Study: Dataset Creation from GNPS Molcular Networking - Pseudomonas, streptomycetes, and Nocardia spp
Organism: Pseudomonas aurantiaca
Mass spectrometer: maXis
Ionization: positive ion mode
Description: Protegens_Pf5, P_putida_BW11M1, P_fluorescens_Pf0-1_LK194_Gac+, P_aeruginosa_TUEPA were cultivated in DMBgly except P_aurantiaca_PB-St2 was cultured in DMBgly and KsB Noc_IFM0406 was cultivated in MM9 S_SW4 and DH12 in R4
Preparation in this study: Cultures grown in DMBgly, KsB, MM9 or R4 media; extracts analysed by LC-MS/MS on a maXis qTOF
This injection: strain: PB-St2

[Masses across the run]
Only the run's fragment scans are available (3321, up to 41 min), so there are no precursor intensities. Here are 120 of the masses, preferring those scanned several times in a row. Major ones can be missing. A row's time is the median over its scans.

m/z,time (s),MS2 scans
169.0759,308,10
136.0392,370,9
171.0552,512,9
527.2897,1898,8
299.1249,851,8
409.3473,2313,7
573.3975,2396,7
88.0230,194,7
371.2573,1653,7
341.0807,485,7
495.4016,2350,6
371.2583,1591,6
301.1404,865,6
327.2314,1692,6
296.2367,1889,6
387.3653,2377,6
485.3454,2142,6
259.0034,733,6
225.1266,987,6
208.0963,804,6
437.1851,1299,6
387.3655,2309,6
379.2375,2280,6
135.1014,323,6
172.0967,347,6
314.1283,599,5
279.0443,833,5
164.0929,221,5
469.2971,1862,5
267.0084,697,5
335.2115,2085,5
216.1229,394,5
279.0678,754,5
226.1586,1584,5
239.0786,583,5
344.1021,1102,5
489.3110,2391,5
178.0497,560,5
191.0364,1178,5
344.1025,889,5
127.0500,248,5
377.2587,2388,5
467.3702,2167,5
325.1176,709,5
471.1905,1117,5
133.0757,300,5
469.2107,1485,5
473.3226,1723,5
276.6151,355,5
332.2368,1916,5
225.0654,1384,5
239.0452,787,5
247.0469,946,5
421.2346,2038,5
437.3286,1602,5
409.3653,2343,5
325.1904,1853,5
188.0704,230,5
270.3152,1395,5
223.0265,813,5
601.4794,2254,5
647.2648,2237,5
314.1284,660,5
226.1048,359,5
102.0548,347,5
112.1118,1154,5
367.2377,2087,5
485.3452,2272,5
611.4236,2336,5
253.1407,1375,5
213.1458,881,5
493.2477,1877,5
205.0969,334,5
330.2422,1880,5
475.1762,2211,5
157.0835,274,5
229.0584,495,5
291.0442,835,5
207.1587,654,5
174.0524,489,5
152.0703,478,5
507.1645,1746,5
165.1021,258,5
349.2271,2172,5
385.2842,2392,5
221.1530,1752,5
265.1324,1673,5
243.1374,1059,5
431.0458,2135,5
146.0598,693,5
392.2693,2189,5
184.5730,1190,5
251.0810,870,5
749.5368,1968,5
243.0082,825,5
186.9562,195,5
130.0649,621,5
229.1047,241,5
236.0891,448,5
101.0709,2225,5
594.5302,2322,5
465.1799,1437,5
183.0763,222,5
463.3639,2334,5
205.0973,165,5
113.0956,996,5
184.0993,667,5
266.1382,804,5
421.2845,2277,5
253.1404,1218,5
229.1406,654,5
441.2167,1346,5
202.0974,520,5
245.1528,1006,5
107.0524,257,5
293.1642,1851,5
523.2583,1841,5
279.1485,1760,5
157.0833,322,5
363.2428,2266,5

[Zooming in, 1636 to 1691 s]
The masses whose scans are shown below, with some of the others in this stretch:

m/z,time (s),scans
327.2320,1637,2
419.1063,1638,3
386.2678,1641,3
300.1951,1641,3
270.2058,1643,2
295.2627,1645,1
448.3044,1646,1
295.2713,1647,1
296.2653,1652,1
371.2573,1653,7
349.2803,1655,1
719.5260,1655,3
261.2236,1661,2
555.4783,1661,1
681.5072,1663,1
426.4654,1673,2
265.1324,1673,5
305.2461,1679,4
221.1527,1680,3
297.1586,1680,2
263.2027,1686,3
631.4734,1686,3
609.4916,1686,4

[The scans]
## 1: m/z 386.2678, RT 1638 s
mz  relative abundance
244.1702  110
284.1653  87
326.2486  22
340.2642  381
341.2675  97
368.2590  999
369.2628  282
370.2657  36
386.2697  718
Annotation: C24H36NO3+; most likely C24H35NO3 as [M+H]+. No structure assigned. (p = 0.90).
Peak assignments: 386.2697 = precursor; 368.2590 = C24H34NO2+ loss of H2O; 340.2642 = C23H34NO+ loss of CH2O2; 284.1653 = C18H22NO2+; 244.1702 = C16H22NO+

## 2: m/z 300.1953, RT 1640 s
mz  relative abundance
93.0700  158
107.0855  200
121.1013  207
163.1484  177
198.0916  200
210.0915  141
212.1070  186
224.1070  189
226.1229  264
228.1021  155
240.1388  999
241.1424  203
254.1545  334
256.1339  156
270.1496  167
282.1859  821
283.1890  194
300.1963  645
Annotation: C19H26NO2+; most likely C19H25NO2 as [M+H]+. No structure assigned. (p = 0.94).
Peak assignments: 300.1963 = precursor; 282.1859 = C19H24NO+ loss of H2O; 270.1496 = C17H20NO2+ loss of C2H6; 256.1339 = C16H18NO2+ loss of C3H8; 254.1545 = C17H20NO+ loss of C2H6O; 240.1388 = C16H18NO+ loss of C3H8O; 228.1021 = C14H14NO2+ loss of C5H12; 226.1229 = C15H16NO+ loss of C4H10O; 212.1070 = C14H14NO+ loss of C5H12O; 198.0916 = C13H12NO+; 163.1484 = C12H19+; 121.1013 = C9H13+; 107.0855 = C8H11+; 93.0700 = C7H9+

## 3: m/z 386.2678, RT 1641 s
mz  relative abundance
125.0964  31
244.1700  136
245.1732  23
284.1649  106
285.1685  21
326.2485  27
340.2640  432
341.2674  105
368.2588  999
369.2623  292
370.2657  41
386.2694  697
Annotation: C24H36NO3+; most likely C24H35NO3 as [M+H]+. No structure assigned. (p = 0.90).
Peak assignments: 386.2694 = precursor; 368.2588 = C24H34NO2+ loss of H2O; 340.2640 = C23H34NO+ loss of CH2O2; 284.1649 = C18H22NO2+; 244.1700 = C16H22NO+

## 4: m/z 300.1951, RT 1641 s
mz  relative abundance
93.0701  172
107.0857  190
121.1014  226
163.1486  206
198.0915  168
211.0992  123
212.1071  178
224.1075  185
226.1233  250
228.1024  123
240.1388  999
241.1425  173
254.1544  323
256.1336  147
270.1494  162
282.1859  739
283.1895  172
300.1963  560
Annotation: C19H26NO2+; most likely C19H25NO2 as [M+H]+. No structure assigned. (p = 0.94).
Peak assignments: 300.1963 = precursor; 282.1859 = C19H24NO+ loss of H2O; 270.1494 = C17H20NO2+ loss of C2H6; 256.1336 = C16H18NO2+ loss of C3H8; 254.1544 = C17H20NO+ loss of C2H6O; 240.1388 = C16H18NO+ loss of C3H8O; 228.1024 = C14H14NO2+ loss of C5H12; 226.1233 = C15H16NO+ loss of C4H10O; 212.1071 = C14H14NO+ loss of C5H12O; 211.0992 = C14H13NO+•; 198.0915 = C13H12NO+; 163.1486 = C12H19+; 121.1014 = C9H13+; 107.0857 = C8H11+; 93.0701 = C7H9+

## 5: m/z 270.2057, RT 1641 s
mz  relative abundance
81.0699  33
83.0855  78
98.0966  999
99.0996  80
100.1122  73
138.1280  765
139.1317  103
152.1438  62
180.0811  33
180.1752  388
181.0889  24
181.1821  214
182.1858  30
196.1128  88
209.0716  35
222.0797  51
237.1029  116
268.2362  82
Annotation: C15H28NO3+; most likely C15H27NO3 as [M+H]+. No structure assigned. (p = 0.77).
Peak assignments: 180.1752 = C12H22N+ loss of C3H6O3; 152.1438 = C10H18N+; 138.1280 = C9H16N+; 100.1122 = C6H14N+; 98.0966 = C6H12N+; 83.0855 = C6H11+

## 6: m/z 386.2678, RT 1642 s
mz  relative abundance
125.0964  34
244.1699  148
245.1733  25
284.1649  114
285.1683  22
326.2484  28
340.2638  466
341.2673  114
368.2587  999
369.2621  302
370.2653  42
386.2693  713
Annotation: C24H36NO3+; most likely C24H35NO3 as [M+H]+. No structure assigned. (p = 0.90).
Peak assignments: 386.2693 = precursor; 368.2587 = C24H34NO2+ loss of H2O; 340.2638 = C23H34NO+ loss of CH2O2; 284.1649 = C18H22NO2+; 244.1699 = C16H22NO+

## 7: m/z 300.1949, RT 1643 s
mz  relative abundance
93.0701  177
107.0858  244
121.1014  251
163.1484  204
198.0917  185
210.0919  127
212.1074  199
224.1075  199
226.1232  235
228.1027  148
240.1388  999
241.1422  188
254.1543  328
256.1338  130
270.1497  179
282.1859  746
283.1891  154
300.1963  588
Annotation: C19H26NO2+; most likely C19H25NO2 as [M+H]+. No structure assigned. (p = 0.94).
Peak assignments: 300.1963 = precursor; 282.1859 = C19H24NO+ loss of H2O; 270.1497 = C17H20NO2+ loss of C2H6; 256.1338 = C16H18NO2+ loss of C3H8; 254.1543 = C17H20NO+ loss of C2H6O; 240.1388 = C16H18NO+ loss of C3H8O; 228.1027 = C14H14NO2+ loss of C5H12; 226.1232 = C15H16NO+ loss of C4H10O; 212.1074 = C14H14NO+ loss of C5H12O; 198.0917 = C13H12NO+; 163.1484 = C12H19+; 121.1014 = C9H13+; 107.0858 = C8H11+; 93.0701 = C7H9+

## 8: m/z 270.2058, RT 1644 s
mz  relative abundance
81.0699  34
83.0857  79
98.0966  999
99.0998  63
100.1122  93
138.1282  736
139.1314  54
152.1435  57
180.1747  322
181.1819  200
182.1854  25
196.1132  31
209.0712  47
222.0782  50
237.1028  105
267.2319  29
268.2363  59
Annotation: C15H28NO3+; most likely C15H27NO3 as [M+H]+. No structure assigned. (p = 0.76).
Peak assignments: 180.1747 = C12H22N+ loss of C3H6O3; 152.1435 = C10H18N+; 138.1282 = C9H16N+; 100.1122 = C6H14N+; 98.0966 = C6H12N+; 83.0857 = C6H11+

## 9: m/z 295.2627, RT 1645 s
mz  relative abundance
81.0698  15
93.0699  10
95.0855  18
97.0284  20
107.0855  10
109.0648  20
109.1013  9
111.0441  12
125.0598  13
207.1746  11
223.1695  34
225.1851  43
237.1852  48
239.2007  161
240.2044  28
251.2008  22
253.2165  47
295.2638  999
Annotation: Ion formula probably C19H35O2+. (p = 0.76).
Peak assignments: 295.2638 = precursor; 253.2165 = C16H29O2+ loss of C3H6; 251.2008 = C16H27O2+ loss of C3H8; 239.2007 = C15H27O2+ loss of C4H8; 237.1852 = C15H25O2+ loss of C4H10; 225.1851 = C14H25O2+ loss of C5H10; 223.1695 = C14H23O2+ loss of C5H12; 207.1746 = C14H23O+ loss of C5H12O; 125.0598 = C7H9O2+; 111.0441 = C6H7O2+; 109.1013 = C8H13+; 109.0648 = C7H9O+; 107.0855 = C8H11+; 97.0284 = C5H5O2+; 95.0855 = C7H11+; 93.0699 = C7H9+; 81.0698 = C6H9+

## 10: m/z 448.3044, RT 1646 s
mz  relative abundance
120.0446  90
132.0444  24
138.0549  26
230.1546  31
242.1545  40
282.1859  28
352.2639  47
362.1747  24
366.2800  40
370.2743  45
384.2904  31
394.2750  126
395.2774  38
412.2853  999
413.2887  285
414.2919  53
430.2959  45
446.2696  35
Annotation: C26H42NO5+; most likely C26H41NO5 as [M+H]+. No structure assigned. (p = 0.84).
Peak assignments: 430.2959 = C26H40NO4+ loss of H2O; 412.2853 = C26H38NO3+ loss of 2 H2O; 394.2750 = C26H36NO2+ loss of 3 H2O; 370.2743 = C24H36NO2+ loss of C2H6O3; 352.2639 = C24H34NO+; 120.0446 = C7H6NO+

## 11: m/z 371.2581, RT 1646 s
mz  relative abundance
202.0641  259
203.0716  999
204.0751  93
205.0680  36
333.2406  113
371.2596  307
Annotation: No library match. Tentative formulas, best first: C24H35O3+ 0.58.

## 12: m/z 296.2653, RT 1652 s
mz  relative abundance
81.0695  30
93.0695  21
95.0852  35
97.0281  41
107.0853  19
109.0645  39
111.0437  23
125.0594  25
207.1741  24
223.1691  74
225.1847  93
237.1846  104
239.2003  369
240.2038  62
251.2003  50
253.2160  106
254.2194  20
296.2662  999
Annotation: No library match. Formula: undetermined. Small ions: 95.0852 C7H11+, 93.0695 C7H9+, 81.0695 C6H9+.

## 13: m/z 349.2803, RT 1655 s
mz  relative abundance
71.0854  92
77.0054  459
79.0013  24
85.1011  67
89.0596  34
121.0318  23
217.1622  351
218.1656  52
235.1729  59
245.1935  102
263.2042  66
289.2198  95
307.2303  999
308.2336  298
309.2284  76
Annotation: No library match. Formula: undetermined. Small ions: 85.1011 C6H13+, 71.0854 C5H11+.

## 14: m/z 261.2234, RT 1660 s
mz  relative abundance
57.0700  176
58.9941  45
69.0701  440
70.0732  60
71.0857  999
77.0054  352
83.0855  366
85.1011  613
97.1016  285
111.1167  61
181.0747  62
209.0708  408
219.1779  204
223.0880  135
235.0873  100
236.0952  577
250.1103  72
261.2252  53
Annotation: C15H33OS+; most likely C15H32OS as [M+H]+. No structure assigned. (p = 0.91).
Peak assignments: 261.2252 = precursor; 219.1779 = C12H27OS+ loss of C3H6; 111.1167 = C8H15+; 97.1016 = C7H13+; 85.1011 = C6H13+; 83.0855 = C6H11+; 77.0054 = C2H5OS+; 71.0857 = C5H11+; 69.0701 = C5H9+; 58.9941 = C2H3S+; 57.0700 = C4H9+
Chance of each structure for C15H32OS [M+H]+: 21% 1-propylsulfinyldodecane, CCCCCCCCCCCCS(=O)CCC; 79% something else

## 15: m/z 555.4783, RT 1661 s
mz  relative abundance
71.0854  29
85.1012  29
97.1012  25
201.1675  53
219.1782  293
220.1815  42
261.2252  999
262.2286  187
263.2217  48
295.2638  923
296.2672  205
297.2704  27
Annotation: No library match. Tentative formulas, best first: C34H67O3S+ 0.85. Top candidate: [M+H]+ of C34H66O3S. Assuming C34H67O3S+: assigned ions: 295.2638 C19H35O2+, 261.2252 C15H33OS+, 219.1782 C12H27OS+, 201.1675 C12H25S+.

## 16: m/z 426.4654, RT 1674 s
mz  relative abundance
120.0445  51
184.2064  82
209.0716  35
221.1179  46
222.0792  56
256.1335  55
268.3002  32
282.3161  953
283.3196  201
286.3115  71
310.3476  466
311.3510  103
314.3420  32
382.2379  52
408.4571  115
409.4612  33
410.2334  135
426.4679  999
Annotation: Composition C28H60NO+; not identified further. (p = 0.99).
Peak assignments: 426.4679 = precursor; 408.4571 = C28H58N+ loss of H2O; 310.3476 = C21H44N+; 286.3115 = C18H40NO+; 282.3161 = C19H40N+; 184.2064 = C12H26N+
Chance of each structure for C28H59NO [M+H]+: 21% CCCCCCCCCC[N+]([O-])(CCCCCCCC)CCCCCCCCCC (in silico); 79% something else

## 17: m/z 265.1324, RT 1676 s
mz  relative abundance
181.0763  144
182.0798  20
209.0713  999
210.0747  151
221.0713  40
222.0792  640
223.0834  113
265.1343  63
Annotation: C17H17N2O+; most likely C17H16N2O as [M+H]+. No structure assigned. (p = 0.91). Class: Diazanaphthalenes.
Peak assignments: 265.1343 = precursor; 222.0792 = C14H10N2O+•; 209.0713 = C13H9N2O+ loss of C4H8; 181.0763 = C12H9N2+ loss of C5H8O
Chance of each structure for C17H16N2O [M+H]+: 24% 4-(3-methylbut-2-enyl)phenazin-1-ol, CC(C)=CCc1ccc(O)c2nc3ccccc3nc12; 3% CC1(C)CCc2c(c3ccccc3c3nccnc23)O1; 73% something else

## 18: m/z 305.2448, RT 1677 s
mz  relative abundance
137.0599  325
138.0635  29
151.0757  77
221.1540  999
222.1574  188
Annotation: Composition C20H33O2+; not identified further. (p = 0.98).
Peak assignments: 221.1540 = C14H21O2+ loss of C6H12; 151.0757 = C9H11O2+; 137.0599 = C8H9O2+

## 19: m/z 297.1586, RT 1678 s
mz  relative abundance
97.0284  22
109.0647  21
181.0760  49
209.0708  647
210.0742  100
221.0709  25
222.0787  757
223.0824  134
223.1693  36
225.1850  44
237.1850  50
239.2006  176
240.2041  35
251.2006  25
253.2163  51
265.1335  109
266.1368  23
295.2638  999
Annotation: C18H21N2O2+; most likely C18H20N2O2 as [M+H]+. No structure assigned. (p = 0.92).
Peak assignments: 265.1335 = C17H17N2O+ loss of CH4O; 222.0787 = C14H10N2O+•; 209.0708 = C13H9N2O+ loss of C5H12O; 181.0760 = C12H9N2+

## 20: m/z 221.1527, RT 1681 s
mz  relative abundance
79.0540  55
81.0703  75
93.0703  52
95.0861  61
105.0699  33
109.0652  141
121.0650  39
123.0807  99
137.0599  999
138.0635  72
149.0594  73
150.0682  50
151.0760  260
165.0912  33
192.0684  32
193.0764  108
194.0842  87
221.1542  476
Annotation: Composition C14H21O2+; not identified further. (p = 1.00).
Peak assignments: 221.1542 = precursor; 151.0760 = C9H11O2+ loss of C5H10; 149.0594 = C9H9O2+ loss of C5H12; 137.0599 = C8H9O2+ loss of C6H12; 123.0807 = C8H11O+ loss of C6H10O; 109.0652 = C7H9O+; 95.0861 = C7H11+; 93.0703 = C7H9+; 81.0703 = C6H9+; 79.0540 = C6H7+

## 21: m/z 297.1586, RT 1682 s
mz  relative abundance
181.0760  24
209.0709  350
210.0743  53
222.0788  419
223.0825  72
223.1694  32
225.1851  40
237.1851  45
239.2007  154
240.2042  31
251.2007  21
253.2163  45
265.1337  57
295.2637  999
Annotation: C18H21N2O2+; most likely C18H20N2O2 as [M+H]+. No structure assigned.

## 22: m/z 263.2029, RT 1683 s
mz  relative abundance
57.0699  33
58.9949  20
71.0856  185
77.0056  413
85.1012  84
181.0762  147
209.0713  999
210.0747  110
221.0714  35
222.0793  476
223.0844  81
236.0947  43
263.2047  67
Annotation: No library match. Formula: undetermined. Small ions: 85.1012 C6H13+, 71.0856 C5H11+.

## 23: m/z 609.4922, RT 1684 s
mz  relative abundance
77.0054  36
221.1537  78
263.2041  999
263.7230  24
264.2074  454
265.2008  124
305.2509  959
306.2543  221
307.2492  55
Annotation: Ion formula probably C34H73O4S2+. Another ion of the same compound would help confirm this. (p = 0.58).
Peak assignments: 305.2509 = C17H37O2S+; 263.2041 = C14H31O2S+

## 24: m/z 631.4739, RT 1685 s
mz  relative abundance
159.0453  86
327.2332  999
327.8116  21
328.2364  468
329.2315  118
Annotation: Ion formula probably C34H72NaO4S2+. Another ion of the same compound would help confirm this. (p = 0.64)

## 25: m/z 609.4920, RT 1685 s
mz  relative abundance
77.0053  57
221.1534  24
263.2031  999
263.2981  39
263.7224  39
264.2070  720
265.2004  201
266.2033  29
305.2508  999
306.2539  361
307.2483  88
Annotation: Ion formula probably C34H73O4S2+. Another ion of the same compound would help confirm this. (p = 0.57).
Peak assignments: 305.2508 = C17H37O2S+; 265.2004 = C17H29S+; 263.2031 = C14H31O2S+; 77.0053 = C2H5OS+

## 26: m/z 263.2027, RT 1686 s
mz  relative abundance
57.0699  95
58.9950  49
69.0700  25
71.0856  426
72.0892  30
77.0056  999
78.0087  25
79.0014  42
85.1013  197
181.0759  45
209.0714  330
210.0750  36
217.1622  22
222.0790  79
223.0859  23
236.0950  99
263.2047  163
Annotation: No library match. Formula: undetermined. Small ions: 85.1013 C6H13+, 71.0856 C5H11+, 57.0699 C4H9+.

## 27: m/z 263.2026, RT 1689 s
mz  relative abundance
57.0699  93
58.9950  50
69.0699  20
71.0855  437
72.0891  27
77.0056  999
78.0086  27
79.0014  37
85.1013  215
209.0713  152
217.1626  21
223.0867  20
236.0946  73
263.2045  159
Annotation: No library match. Tentative formulas, best first: C14H31O2S+ 0.11. Small ions: 85.1013 C6H13+, 71.0855 C5H11+, 57.0699 C4H9+.

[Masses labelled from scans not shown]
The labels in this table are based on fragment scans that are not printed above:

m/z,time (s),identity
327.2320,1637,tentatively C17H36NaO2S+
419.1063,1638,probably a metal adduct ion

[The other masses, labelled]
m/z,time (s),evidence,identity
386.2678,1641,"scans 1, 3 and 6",probably C24H35NO3 [M+H]+
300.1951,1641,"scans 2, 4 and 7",probably C19H25NO2 [M+H]+
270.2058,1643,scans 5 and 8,probably C15H27NO3 [M+H]+
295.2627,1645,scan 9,tentatively C19H35O2+
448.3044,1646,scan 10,probably C26H41NO5 [M+H]+
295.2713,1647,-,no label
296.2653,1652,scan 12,no label
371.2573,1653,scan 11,no label
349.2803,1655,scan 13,no label
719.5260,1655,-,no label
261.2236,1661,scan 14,probably C15H32OS [M+H]+
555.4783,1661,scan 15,no label
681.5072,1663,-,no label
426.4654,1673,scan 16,C28H60NO+
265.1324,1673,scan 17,probably C17H16N2O [M+H]+
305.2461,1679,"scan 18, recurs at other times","C20H33O2+ (perhaps background, or a peak's tail)"
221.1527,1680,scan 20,C14H21O2+
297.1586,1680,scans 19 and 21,probably C18H20N2O2 [M+H]+
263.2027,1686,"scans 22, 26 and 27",no label
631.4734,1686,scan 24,tentatively C34H72NaO4S2+
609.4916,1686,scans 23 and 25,tentatively C34H73O4S2+